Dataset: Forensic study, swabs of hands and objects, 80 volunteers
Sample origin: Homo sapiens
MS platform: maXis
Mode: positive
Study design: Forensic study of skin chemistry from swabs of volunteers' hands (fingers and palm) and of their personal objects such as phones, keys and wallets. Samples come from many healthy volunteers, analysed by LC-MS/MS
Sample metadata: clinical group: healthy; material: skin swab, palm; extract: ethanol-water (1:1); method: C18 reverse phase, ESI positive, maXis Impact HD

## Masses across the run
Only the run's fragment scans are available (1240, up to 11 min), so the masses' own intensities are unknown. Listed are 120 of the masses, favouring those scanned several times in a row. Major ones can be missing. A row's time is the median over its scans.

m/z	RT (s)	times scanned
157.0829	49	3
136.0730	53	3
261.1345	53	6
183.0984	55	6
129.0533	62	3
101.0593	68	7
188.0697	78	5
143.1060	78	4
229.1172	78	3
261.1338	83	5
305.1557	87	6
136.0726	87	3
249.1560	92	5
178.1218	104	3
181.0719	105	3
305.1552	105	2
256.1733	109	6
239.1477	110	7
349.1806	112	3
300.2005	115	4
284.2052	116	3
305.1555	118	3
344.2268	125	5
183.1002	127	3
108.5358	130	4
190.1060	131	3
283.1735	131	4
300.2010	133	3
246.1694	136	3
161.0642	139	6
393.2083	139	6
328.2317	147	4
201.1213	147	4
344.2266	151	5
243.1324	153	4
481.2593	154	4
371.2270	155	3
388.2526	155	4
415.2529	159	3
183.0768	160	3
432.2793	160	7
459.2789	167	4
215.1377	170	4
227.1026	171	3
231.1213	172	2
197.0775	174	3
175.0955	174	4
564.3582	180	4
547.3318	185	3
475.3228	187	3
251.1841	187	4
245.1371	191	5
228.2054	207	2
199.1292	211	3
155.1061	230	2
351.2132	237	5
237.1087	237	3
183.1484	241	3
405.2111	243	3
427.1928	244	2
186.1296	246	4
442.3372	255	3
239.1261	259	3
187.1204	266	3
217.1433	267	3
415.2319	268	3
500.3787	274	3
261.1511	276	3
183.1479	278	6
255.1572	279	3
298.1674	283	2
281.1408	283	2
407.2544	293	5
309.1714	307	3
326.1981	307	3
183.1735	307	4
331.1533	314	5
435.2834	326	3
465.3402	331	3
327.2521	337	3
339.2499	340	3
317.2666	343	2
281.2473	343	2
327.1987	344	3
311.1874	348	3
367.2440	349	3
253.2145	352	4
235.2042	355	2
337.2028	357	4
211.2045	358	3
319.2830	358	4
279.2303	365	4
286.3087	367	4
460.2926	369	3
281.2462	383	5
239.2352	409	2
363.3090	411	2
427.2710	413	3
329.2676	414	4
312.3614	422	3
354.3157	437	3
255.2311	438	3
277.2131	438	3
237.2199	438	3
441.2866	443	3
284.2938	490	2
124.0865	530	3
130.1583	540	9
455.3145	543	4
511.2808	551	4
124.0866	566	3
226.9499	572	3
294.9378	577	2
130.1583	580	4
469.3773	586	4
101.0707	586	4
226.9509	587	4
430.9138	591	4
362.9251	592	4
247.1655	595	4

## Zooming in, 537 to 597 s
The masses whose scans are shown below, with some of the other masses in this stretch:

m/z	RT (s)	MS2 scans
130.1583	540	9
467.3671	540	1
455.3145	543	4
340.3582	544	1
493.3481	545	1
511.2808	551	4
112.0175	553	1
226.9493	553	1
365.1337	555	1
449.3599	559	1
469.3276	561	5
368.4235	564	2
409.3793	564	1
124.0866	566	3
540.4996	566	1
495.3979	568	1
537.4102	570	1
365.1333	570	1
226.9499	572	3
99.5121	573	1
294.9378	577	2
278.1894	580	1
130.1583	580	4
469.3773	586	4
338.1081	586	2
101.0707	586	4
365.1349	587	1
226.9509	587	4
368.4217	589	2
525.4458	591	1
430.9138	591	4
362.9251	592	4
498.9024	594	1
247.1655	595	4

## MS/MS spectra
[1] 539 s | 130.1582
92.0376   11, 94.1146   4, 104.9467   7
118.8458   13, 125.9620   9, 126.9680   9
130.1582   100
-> Best ion formula, uncertain: C8H20N+.

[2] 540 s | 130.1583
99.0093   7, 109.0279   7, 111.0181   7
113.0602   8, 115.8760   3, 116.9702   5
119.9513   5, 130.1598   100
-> Best ion formula, uncertain: C8H20N+.

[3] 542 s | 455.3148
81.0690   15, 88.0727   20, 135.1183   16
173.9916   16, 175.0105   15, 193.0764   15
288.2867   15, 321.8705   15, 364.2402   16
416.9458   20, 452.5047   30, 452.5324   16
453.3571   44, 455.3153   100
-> Best ion formula, uncertain: C29H43O4+. Much of the strong signal is not assigned to this ion.

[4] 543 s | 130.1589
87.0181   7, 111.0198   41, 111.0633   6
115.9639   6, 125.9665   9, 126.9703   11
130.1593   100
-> Best ion formula, uncertain: C8H20N+.

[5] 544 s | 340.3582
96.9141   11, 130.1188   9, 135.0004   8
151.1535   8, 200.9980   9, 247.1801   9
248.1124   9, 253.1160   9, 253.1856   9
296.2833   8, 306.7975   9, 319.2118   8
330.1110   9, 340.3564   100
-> Best ion formula, uncertain: C22H46NO+. This scan alone may not settle the call.

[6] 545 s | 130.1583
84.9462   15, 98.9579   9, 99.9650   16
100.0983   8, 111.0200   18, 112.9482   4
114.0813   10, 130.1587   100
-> Best ion formula, uncertain: C8H20N+.

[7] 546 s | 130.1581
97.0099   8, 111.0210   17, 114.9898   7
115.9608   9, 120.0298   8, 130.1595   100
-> Best ion formula, uncertain: C8H20N+.

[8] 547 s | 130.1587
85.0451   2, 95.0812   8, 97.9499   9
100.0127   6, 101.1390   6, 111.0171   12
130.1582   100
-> Best ion formula, uncertain: C8H20N+.

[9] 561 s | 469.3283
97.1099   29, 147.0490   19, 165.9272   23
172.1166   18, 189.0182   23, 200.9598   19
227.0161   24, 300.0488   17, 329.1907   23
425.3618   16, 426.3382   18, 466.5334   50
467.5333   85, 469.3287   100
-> Best ion formula, uncertain: C28H46NaO4+. Another ion of the same compound would help confirm this. Much of the strong signal is not assigned to this ion.

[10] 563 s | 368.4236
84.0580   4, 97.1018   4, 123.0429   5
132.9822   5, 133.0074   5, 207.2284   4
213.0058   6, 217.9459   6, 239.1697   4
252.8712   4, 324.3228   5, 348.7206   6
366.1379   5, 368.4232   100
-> Best ion formula, uncertain: C25H54N+. This scan alone may not settle the call.

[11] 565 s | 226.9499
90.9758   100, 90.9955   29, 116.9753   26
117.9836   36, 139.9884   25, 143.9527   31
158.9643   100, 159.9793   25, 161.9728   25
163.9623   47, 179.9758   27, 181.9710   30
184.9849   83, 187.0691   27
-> Reads as salt cluster ion. This scan alone may not settle the call.

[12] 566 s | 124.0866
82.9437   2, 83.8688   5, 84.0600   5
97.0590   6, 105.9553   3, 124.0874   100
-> C6H10N3+; most likely C6H9N3 as [M+H]+. No structure assigned.

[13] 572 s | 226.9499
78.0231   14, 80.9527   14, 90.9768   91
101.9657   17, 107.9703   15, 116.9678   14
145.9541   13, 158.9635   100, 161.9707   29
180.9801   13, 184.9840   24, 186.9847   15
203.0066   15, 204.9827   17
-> Reads as salt cluster ion.

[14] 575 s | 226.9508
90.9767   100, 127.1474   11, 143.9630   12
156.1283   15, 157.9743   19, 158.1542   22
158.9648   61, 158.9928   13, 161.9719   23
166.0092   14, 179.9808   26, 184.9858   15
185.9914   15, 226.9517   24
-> Reads as salt cluster ion. This scan alone may not settle the call.

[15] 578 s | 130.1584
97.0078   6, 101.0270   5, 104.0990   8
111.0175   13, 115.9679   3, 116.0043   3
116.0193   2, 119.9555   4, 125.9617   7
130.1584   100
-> Best ion formula, uncertain: C8H20N+.

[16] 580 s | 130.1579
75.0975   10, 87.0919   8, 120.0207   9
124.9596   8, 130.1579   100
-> Best ion formula, uncertain: C8H20N+. This scan alone may not settle the call.

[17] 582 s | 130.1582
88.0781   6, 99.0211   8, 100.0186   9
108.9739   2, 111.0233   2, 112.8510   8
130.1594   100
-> Best ion formula, uncertain: C8H20N+.

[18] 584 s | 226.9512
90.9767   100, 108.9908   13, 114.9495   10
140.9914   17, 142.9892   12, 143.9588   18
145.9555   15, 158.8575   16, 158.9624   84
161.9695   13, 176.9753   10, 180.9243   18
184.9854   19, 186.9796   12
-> Reads as salt cluster ion. This scan alone may not settle the call.

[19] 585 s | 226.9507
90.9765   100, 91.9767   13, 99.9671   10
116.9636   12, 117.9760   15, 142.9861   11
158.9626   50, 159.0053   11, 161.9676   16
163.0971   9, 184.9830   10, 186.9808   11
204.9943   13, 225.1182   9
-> Reads as salt cluster ion. This scan alone may not settle the call.

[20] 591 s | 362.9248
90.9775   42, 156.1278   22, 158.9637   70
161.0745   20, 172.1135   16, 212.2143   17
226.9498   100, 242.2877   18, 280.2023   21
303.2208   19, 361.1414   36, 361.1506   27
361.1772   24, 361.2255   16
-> Reads as salt cluster ion. This scan alone may not settle the call.

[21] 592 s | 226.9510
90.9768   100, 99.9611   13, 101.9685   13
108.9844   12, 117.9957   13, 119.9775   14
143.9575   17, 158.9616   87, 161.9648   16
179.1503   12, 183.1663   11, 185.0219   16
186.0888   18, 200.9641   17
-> Reads as salt cluster ion. This scan alone may not settle the call.

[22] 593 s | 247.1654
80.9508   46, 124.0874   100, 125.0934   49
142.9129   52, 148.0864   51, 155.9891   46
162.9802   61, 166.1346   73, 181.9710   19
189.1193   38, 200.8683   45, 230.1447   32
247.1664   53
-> Best ion formula, uncertain: C12H19N6+. This scan alone may not settle the call.

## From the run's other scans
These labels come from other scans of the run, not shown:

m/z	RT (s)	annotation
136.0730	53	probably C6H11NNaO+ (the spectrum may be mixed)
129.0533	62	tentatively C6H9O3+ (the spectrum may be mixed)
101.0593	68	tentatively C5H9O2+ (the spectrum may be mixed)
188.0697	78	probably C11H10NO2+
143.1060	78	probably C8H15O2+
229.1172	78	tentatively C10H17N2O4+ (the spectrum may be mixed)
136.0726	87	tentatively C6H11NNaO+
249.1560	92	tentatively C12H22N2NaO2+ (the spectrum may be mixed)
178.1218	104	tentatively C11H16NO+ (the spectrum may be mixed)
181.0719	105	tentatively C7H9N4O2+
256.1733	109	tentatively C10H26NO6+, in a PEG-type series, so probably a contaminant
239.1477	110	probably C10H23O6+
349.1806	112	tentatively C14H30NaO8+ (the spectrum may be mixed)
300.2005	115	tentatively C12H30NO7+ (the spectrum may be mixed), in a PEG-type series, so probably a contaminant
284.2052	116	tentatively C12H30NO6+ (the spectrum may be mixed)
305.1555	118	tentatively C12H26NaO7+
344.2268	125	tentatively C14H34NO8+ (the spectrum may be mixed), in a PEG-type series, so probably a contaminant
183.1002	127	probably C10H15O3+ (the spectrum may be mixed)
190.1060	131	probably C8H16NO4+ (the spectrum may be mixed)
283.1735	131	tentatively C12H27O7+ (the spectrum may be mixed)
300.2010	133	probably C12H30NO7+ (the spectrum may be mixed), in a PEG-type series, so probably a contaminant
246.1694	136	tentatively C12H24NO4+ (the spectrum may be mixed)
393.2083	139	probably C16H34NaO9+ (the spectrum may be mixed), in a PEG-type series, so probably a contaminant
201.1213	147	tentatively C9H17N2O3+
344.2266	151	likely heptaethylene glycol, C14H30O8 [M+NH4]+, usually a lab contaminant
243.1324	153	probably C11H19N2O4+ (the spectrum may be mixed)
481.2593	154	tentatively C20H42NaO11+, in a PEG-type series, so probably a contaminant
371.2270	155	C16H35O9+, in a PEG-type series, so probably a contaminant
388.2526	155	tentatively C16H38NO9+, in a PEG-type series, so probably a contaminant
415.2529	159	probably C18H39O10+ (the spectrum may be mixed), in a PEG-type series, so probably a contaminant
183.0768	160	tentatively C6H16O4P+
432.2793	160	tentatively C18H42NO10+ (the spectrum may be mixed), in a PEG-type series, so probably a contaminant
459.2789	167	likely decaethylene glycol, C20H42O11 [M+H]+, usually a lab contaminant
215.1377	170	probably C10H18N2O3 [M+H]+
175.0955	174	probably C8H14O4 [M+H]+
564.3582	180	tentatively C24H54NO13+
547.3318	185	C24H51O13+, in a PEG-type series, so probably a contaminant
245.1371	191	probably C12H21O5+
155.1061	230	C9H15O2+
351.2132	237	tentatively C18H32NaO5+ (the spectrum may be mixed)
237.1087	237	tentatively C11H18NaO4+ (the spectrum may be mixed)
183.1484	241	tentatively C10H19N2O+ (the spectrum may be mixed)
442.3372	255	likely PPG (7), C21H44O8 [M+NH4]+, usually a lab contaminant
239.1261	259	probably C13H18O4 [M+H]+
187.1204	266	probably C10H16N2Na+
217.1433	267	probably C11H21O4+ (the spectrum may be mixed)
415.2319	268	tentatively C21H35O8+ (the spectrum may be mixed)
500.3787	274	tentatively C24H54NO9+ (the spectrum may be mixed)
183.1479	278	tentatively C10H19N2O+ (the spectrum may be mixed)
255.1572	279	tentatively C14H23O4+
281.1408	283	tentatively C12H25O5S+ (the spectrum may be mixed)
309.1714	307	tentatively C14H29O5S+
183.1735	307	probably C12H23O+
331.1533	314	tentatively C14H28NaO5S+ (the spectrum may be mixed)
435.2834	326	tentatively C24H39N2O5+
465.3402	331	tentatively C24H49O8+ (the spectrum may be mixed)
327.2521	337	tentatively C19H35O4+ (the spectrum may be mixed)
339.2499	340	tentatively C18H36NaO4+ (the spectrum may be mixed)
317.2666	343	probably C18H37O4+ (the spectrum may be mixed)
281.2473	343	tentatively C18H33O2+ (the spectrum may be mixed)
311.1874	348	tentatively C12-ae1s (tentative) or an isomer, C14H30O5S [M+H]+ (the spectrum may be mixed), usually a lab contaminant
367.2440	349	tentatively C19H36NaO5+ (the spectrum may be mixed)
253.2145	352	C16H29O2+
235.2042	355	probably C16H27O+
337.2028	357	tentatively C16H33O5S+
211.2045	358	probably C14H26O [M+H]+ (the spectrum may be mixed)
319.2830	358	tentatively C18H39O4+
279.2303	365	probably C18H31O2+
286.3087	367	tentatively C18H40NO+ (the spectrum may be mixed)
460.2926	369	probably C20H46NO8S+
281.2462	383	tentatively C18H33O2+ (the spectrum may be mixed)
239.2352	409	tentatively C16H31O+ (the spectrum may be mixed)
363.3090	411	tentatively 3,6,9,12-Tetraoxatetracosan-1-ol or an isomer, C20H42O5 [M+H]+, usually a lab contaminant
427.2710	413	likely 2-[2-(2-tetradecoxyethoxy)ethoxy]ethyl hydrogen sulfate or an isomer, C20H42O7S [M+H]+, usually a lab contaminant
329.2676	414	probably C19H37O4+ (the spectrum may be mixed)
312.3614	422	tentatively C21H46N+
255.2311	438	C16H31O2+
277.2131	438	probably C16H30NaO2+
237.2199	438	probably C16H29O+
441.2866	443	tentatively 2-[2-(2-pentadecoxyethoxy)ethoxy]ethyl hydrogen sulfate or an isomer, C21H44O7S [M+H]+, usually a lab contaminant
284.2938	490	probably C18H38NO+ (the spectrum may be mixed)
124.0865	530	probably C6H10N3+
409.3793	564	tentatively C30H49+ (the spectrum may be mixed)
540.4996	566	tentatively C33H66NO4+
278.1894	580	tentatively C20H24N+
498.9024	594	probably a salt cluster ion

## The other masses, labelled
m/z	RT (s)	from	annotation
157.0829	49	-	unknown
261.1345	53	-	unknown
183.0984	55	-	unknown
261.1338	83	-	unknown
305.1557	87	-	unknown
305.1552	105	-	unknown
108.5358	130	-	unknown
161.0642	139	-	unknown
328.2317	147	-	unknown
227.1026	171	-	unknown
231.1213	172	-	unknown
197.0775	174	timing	probably [M+Na]+ of the molecule that gives 175.0955 (C8H14O4)
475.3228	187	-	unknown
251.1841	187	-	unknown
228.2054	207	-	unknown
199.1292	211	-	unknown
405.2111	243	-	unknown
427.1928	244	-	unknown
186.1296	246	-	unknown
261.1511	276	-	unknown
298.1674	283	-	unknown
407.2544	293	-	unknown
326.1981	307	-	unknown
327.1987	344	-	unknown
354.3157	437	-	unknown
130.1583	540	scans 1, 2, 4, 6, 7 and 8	tentatively C8H20N+
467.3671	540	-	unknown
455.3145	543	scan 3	tentatively C29H43O4+ (the spectrum may be mixed)
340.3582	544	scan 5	tentatively C22H46NO+
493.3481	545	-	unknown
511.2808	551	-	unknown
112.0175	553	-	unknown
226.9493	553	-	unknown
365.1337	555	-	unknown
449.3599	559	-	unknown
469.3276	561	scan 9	tentatively C28H46NaO4+ (the spectrum may be mixed)
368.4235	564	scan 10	tentatively C25H54N+
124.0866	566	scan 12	probably C6H9N3 [M+H]+
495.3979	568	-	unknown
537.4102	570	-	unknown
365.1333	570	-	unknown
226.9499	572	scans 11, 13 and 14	probably a salt cluster ion
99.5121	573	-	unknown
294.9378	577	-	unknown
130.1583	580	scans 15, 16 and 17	tentatively C8H20N+
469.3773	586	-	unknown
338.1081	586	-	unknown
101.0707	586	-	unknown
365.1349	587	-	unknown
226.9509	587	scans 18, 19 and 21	probably a salt cluster ion
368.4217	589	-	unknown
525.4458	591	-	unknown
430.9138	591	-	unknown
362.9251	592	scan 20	probably a salt cluster ion
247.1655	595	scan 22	tentatively C12H19N6+

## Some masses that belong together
- At 174 s, 2 masses probably come from one molecule, C8H14O4: 175.0955 [M+H]+ and 197.0775 [M+Na]+.